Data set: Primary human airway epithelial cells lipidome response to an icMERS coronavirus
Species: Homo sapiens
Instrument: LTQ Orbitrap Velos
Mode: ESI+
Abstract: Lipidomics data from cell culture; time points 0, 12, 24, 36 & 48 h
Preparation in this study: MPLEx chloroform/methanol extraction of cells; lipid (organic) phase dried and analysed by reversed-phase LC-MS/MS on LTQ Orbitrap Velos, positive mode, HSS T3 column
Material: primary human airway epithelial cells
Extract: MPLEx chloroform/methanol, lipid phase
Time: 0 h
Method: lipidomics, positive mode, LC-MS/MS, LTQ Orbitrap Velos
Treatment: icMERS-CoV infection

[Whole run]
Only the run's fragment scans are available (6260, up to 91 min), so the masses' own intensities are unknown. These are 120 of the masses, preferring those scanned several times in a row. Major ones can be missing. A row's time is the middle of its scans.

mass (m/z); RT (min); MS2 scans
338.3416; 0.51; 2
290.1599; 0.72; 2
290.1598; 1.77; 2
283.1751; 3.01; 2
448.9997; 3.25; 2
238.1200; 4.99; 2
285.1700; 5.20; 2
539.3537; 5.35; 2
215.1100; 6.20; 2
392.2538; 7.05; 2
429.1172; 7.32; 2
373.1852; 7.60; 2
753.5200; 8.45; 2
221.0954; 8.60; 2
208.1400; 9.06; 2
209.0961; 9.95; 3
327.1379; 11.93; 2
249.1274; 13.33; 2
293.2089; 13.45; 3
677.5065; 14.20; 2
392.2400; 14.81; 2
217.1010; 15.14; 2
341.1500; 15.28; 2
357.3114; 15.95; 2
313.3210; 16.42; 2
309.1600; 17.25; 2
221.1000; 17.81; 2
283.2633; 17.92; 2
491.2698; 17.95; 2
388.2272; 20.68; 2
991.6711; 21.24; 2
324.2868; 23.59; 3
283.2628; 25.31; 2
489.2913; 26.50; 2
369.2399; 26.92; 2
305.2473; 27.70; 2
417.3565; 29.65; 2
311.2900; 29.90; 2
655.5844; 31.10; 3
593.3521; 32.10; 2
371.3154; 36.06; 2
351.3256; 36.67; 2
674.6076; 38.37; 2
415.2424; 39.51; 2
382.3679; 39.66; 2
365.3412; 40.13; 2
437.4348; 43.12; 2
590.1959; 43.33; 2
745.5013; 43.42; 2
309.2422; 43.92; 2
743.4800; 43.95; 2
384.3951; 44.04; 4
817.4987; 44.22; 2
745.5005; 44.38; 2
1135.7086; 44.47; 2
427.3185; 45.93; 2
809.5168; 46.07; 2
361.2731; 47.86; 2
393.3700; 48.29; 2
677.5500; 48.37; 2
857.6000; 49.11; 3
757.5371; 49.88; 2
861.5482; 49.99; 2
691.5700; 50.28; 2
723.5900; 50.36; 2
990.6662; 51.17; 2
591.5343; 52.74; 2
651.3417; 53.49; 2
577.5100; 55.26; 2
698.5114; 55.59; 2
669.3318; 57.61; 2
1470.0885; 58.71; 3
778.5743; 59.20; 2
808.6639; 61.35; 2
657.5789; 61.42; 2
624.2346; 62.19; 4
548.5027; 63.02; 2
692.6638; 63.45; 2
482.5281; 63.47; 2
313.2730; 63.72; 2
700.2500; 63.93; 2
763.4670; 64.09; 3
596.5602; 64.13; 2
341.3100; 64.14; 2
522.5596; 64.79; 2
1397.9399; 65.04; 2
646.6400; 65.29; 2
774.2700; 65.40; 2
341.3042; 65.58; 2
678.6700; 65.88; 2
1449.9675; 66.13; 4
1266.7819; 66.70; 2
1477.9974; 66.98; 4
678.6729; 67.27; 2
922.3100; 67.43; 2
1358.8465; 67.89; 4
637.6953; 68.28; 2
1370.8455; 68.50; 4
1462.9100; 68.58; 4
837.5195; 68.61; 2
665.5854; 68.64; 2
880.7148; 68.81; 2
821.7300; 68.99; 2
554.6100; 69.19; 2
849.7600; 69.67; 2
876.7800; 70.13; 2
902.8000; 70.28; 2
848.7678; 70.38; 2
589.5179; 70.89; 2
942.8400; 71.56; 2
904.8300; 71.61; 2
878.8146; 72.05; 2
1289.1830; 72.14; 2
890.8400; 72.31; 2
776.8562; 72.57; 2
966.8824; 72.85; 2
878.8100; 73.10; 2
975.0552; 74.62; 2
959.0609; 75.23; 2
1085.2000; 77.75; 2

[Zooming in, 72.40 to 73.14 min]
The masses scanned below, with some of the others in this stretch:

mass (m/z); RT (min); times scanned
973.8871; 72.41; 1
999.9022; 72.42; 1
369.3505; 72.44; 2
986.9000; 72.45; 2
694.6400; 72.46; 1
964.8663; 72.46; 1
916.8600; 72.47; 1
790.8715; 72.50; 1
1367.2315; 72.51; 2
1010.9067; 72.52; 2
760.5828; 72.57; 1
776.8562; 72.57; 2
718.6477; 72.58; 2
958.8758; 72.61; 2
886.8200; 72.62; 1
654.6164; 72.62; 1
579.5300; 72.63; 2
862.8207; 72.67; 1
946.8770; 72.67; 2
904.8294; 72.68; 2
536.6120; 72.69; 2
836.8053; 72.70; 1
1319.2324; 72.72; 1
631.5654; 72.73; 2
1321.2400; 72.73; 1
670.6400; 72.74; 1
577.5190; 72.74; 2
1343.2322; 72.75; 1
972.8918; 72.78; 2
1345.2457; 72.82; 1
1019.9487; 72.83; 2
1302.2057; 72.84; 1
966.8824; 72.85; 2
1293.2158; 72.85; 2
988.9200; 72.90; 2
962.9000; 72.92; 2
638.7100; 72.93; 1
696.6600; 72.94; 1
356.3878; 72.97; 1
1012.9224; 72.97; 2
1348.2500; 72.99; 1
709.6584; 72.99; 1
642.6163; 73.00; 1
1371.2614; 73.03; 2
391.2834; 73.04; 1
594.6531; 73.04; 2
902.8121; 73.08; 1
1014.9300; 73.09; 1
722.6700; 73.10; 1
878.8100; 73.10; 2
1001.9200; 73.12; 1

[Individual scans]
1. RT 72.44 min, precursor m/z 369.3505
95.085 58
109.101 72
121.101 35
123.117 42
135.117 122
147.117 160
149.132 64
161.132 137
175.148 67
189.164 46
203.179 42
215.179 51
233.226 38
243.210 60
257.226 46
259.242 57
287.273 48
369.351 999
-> The ion is C27H45+.
Fragment ions: 369.351 precursor; 287.273 C21H35+ (loss of C6H10); 259.242 C19H31+; 257.226 C19H29+; 243.210 C18H27+; 233.226 C17H29+; 215.179 C16H23+; 203.179 C15H23+; 189.164 C14H21+; 175.148 C13H19+; 161.132 C12H17+; 149.132 C11H17+; 147.117 C11H15+; 135.117 C10H15+; 123.117 C9H15+; 121.101 C9H13+; 109.101 C8H13+; 95.085 C7H11+

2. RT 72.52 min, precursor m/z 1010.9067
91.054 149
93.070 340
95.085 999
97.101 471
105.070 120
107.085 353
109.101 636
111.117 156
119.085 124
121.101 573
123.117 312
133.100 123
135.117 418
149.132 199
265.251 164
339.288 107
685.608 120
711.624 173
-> Likely formula C65H116O6 ([M+NH4]+, ion C65H120NO6+).
Fragment ions: 711.624 C47H83O4+; 685.608 C45H81O4+; 339.288 C21H39O3+; 265.251 C18H33O+; 149.132 C11H17+; 135.117 C10H15+; 133.100 C10H13+; 123.117 C9H15+; 121.101 C9H13+; 119.085 C9H11+; 111.117 C8H15+; 109.101 C8H13+; 107.085 C8H11+; 105.070 C8H9+; 97.101 C7H13+; 95.085 C7H11+; 93.070 C7H9+; 91.054 C7H7+

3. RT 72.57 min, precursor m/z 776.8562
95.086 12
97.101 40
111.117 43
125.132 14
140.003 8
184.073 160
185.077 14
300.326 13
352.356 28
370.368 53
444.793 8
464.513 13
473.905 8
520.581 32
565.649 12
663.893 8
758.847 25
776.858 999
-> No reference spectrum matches. No formula scored well. Losses from the precursor: H2O to 758.847. Small ions: 125.132 C9H17+, 111.117 C8H15+, 97.101 C7H13+, 95.086 C7H11+.

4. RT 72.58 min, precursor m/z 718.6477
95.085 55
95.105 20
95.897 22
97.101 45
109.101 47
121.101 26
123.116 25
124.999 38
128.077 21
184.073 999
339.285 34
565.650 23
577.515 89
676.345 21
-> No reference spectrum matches. Ranked ion formulas (unconfirmed): C42H89NO5P+, score 0.12. Small ions: 95.085 C7H11+.

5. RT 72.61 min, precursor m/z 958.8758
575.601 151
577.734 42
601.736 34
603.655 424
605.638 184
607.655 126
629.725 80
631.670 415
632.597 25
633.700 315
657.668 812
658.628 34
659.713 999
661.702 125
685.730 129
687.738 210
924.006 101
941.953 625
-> Ion formula probably C61H116NO6+.

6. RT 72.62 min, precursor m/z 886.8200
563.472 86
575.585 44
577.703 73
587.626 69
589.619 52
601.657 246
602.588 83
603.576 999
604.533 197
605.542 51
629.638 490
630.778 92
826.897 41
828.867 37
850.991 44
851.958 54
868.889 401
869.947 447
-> Ion formula probably C57H108NO5+. This ion alone may not settle the call.

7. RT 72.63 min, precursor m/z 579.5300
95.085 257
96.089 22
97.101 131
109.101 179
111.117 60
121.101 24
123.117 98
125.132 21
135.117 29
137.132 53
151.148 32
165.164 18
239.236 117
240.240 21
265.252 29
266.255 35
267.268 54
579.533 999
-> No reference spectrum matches. Ranked ion formulas (unconfirmed): C37H71O4+, score 0.26. Small ions: 165.164 C12H21+, 151.148 C11H19+, 137.132 C10H17+, 135.117 C10H15+, 125.132 C9H17+, 123.117 C9H15+, 121.101 C9H13+, 111.117 C8H15+, 109.101 C8H13+, 97.101 C7H13+, 95.085 C7H11+.

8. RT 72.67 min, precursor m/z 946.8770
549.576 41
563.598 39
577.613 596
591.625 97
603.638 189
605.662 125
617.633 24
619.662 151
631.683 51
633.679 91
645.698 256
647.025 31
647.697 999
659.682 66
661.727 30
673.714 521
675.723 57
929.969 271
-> Ion formula probably C60H116NO6+.
Fragment ions: 605.662 C42H85O+

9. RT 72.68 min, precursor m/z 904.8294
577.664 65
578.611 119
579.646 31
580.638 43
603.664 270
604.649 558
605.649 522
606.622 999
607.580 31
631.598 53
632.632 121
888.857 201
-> The ion is C57H110NO6+. A better scan would help confirm this.
Fragment ions: 632.632 C42H82NO2+; 631.598 C42H79O3+; 580.638 C39H82NO+; 577.664 C41H85+

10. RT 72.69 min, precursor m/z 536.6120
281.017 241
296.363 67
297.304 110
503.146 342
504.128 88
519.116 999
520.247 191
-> Ion formula probably C37H78N+.

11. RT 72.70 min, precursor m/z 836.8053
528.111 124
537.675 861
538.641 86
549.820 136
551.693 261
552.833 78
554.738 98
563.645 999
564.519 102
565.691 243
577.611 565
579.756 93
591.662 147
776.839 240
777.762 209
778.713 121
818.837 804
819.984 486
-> Ion formula probably C53H106NO5+.

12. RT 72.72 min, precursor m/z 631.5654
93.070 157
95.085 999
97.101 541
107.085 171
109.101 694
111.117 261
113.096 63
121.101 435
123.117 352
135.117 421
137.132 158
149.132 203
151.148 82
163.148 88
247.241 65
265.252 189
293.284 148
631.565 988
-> The ion is C41H75O4+.
Fragment ions: 631.565 precursor; 293.284 C20H37O+; 265.252 C18H33O+; 247.241 C18H31+; 163.148 C12H19+; 151.148 C11H19+; 149.132 C11H17+; 137.132 C10H17+; 135.117 C10H15+; 123.117 C9H15+; 121.101 C9H13+; 113.096 C7H13O+; 111.117 C8H15+; 109.101 C8H13+; 107.085 C8H11+; 97.101 C7H13+; 95.085 C7H11+; 93.070 C7H9+

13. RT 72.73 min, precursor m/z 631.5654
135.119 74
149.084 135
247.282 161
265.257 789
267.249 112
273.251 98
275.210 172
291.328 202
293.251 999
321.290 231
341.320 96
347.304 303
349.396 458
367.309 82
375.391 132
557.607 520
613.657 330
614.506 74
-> Ion formula probably C41H75O4+. Much of the strong signal is not assigned to this ion.

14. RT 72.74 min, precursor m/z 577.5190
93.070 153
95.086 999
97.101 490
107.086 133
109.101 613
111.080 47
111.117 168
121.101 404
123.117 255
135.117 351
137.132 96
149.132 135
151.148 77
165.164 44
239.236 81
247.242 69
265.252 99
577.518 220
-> The ion is C37H69O4+. Class: Glycerolipids.
Fragment ions: 577.518 precursor; 265.252 C18H33O+; 247.242 C18H31+; 239.236 C16H31O+; 165.164 C12H21+; 151.148 C11H19+; 149.132 C11H17+; 137.132 C10H17+; 135.117 C10H15+; 123.117 C9H15+; 121.101 C9H13+; 111.117 C8H15+; 111.080 C7H11O+; 109.101 C8H13+; 107.086 C8H11+; 97.101 C7H13+; 95.086 C7H11+; 93.070 C7H9+

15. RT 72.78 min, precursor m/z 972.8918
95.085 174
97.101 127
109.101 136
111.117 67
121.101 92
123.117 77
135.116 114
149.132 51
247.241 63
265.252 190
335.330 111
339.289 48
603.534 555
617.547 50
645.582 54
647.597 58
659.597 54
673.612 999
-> [M+NH4]+ of TG 59:3, C62H114O6 (rule-based lipid annotation).
Fragment ions: 673.612 C44H81O4+; 659.597 C43H79O4+; 647.597 C42H79O4+; 645.582 C42H77O4+; 617.547 C40H73O4+; 603.534 C39H71O4+; 339.289 C21H39O3+; 335.330 C23H43O+; 265.252 C18H33O+; 247.241 C18H31+; 149.132 C11H17+; 135.116 C10H15+; 123.117 C9H15+; 121.101 C9H13+; 111.117 C8H15+; 109.101 C8H13+; 97.101 C7H13+; 95.085 C7H11+

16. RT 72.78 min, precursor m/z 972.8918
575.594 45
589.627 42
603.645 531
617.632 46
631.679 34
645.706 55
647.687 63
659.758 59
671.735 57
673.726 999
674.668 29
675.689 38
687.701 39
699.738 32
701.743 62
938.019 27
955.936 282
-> Ion formula probably C62H118NO6+.

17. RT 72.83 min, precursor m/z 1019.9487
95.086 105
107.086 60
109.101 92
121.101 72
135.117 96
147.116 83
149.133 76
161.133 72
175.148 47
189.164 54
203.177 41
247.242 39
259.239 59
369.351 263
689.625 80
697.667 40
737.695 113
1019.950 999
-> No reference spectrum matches. No formula scored well. Small ions: 161.133 C12H17+, 149.133 C11H17+, 147.116 C11H15+, 135.117 C10H15+, 121.101 C9H13+, 109.101 C8H13+, 107.086 C8H11+, 95.086 C7H11+.

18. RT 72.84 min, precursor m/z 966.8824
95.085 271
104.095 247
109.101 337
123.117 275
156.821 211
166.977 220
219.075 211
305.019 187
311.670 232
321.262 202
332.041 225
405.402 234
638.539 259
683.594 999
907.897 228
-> Likely formula C63H112O5 ([M+NH4]+, ion C63H116NO5+).

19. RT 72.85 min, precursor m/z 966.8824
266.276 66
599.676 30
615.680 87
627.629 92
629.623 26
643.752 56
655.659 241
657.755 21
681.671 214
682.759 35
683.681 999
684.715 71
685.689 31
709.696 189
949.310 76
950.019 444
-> Ion formula probably C63H116NO5+.
Fragment ions: 681.671 C44H89O4+; 655.659 C42H87O4+; 627.629 C40H83O4+; 615.680 C44H87+

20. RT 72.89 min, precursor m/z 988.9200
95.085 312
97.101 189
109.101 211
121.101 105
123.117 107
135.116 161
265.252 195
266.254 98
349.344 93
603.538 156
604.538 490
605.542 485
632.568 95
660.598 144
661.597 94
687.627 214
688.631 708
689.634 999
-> Ion formula probably C63H120NO6+. What was isolated is the M+2 isotope of that ion.

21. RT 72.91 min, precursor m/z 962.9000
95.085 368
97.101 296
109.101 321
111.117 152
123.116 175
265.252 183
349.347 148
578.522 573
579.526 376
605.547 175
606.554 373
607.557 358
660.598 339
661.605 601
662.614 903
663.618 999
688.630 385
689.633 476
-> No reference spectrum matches. No formula scored well. Small ions: 123.116 C9H15+, 111.117 C8H15+, 109.101 C8H13+, 97.101 C7H13+, 95.085 C7H11+.

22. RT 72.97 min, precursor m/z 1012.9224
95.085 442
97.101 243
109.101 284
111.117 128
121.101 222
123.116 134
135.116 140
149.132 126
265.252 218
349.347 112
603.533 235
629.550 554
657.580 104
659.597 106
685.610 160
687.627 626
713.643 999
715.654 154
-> [M+NH4]+ of TG 62:4, C65H118O6 (rule-based lipid annotation). Only the total of carbons and double bonds is known.
Fragment ions: 715.654 C47H87O4+; 713.643 C47H85O4+; 687.627 C45H83O4+; 685.610 C45H81O4+; 659.597 C43H79O4+; 657.580 C43H77O4+; 629.550 C41H73O4+; 603.533 C39H71O4+; 349.347 C24H45O+; 265.252 C18H33O+; 149.132 C11H17+; 135.116 C10H15+; 123.116 C9H15+; 121.101 C9H13+; 111.117 C8H15+; 109.101 C8H13+; 97.101 C7H13+; 95.085 C7H11+

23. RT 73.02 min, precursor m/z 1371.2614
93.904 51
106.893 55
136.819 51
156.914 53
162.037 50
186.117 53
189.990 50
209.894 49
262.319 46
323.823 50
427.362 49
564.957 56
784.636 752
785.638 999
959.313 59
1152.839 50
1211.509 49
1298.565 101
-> Ion formula probably C94H164NO4+. This ion alone may not settle the call. Much of the strong signal is not assigned to this ion.

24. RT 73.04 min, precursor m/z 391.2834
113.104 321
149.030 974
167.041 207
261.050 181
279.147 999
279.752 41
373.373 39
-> Ion formula probably C24H39O4+. The call may need more than this one scan. Much of the strong signal is not assigned to this ion.

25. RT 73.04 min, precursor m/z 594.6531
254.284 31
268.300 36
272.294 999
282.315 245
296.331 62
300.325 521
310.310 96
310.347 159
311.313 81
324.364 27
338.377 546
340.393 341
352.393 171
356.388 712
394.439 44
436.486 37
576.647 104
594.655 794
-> The ion is C40H84NO+.
Fragment ions: 594.655 precursor; 576.647 C40H82N+ (loss of H2O); 394.439 C27H56N+; 356.388 C23H50NO+; 352.393 C24H50N+; 340.393 C23H50N+; 338.377 C23H48N+; 310.347 C21H44N+; 300.325 C19H42NO+; 296.331 C20H42N+; 282.315 C19H40N+; 272.294 C17H38NO+

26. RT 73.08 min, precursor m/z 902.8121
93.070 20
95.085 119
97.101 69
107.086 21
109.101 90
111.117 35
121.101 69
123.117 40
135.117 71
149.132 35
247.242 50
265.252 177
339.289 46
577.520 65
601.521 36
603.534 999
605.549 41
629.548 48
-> Level 3: TG 54:3 | C57H104O6 | [M+NH4]+. Only the total of carbons and double bonds is known.
Fragment ions: 629.548 C41H73O4+; 605.549 C39H73O4+; 603.534 C39H71O4+; 577.520 C37H69O4+; 339.289 C21H39O3+; 265.252 C18H33O+; 247.242 C18H31+; 135.117 C10H15+; 121.101 C9H13+; 109.101 C8H13+; 97.101 C7H13+; 95.085 C7H11+

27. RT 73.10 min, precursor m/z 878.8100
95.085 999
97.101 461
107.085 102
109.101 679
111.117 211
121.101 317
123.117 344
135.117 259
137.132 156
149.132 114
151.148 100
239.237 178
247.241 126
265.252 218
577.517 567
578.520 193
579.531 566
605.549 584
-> Likely formula C55H104O6 ([M+NH4]+, ion C55H108NO6+).
Fragment ions: 605.549 C39H73O4+; 579.531 C37H71O4+; 577.517 C37H69O4+; 265.252 C18H33O+; 247.241 C18H31+; 239.237 C16H31O+; 151.148 C11H19+; 149.132 C11H17+; 137.132 C10H17+; 135.117 C10H15+; 123.117 C9H15+; 121.101 C9H13+; 111.117 C8H15+; 109.101 C8H13+; 107.085 C8H11+; 97.101 C7H13+; 95.085 C7H11+

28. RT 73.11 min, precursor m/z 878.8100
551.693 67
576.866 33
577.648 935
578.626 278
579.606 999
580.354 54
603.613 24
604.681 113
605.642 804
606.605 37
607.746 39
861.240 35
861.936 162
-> The ion is C55H108NO6+. A better scan would help confirm this.
Fragment ions: 579.606 C39H79O2+; 578.626 C39H80NO+

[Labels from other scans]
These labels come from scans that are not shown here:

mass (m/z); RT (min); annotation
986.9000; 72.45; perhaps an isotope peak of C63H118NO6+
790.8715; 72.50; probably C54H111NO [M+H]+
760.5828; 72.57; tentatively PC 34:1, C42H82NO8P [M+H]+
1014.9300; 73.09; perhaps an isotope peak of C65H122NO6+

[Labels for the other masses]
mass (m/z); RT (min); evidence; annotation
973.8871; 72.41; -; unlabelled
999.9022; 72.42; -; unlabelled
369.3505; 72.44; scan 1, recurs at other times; C27H45+ (perhaps background, or a peak's tail)
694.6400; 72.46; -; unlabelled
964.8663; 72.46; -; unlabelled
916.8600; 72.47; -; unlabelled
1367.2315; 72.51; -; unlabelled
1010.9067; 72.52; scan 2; probably C65H116O6 [M+NH4]+
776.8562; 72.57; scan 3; unlabelled
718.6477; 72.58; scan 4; unlabelled
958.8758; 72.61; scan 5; tentatively C61H116NO6+
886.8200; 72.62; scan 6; tentatively C57H108NO5+
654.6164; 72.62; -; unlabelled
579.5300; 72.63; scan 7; unlabelled
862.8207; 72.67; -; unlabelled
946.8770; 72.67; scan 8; tentatively C60H116NO6+
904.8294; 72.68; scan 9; probably C57H110NO6+
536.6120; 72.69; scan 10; tentatively C37H78N+
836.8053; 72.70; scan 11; tentatively C53H106NO5+
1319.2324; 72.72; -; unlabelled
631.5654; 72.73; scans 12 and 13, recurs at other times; C41H75O4+ (perhaps background, or a peak's tail)
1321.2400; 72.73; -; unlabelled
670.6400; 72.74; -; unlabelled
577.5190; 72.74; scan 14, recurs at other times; C37H69O4+ (perhaps background, or a peak's tail)
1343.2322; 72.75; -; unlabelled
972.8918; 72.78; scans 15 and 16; TG 59:3, C62H114O6 [M+NH4]+
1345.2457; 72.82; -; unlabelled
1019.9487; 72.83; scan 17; unlabelled
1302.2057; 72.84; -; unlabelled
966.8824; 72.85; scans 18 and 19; probably C63H112O5 [M+NH4]+
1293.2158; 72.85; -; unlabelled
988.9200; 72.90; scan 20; perhaps an isotope peak of C63H120NO6+
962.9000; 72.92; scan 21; unlabelled
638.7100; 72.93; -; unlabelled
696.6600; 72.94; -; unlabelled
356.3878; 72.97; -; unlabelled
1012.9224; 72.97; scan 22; TG 62:4, C65H118O6 [M+NH4]+
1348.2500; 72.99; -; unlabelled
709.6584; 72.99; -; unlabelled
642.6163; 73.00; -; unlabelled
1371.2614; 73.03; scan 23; tentatively C94H164NO4+ (the spectrum may be mixed)
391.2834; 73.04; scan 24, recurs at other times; tentatively C24H39O4+ (the spectrum may be mixed) (perhaps background, or a peak's tail)
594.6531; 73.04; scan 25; C40H84NO+
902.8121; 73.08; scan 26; TG 54:3, C57H104O6 [M+NH4]+
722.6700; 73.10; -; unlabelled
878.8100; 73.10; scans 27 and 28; probably C55H104O6 [M+NH4]+
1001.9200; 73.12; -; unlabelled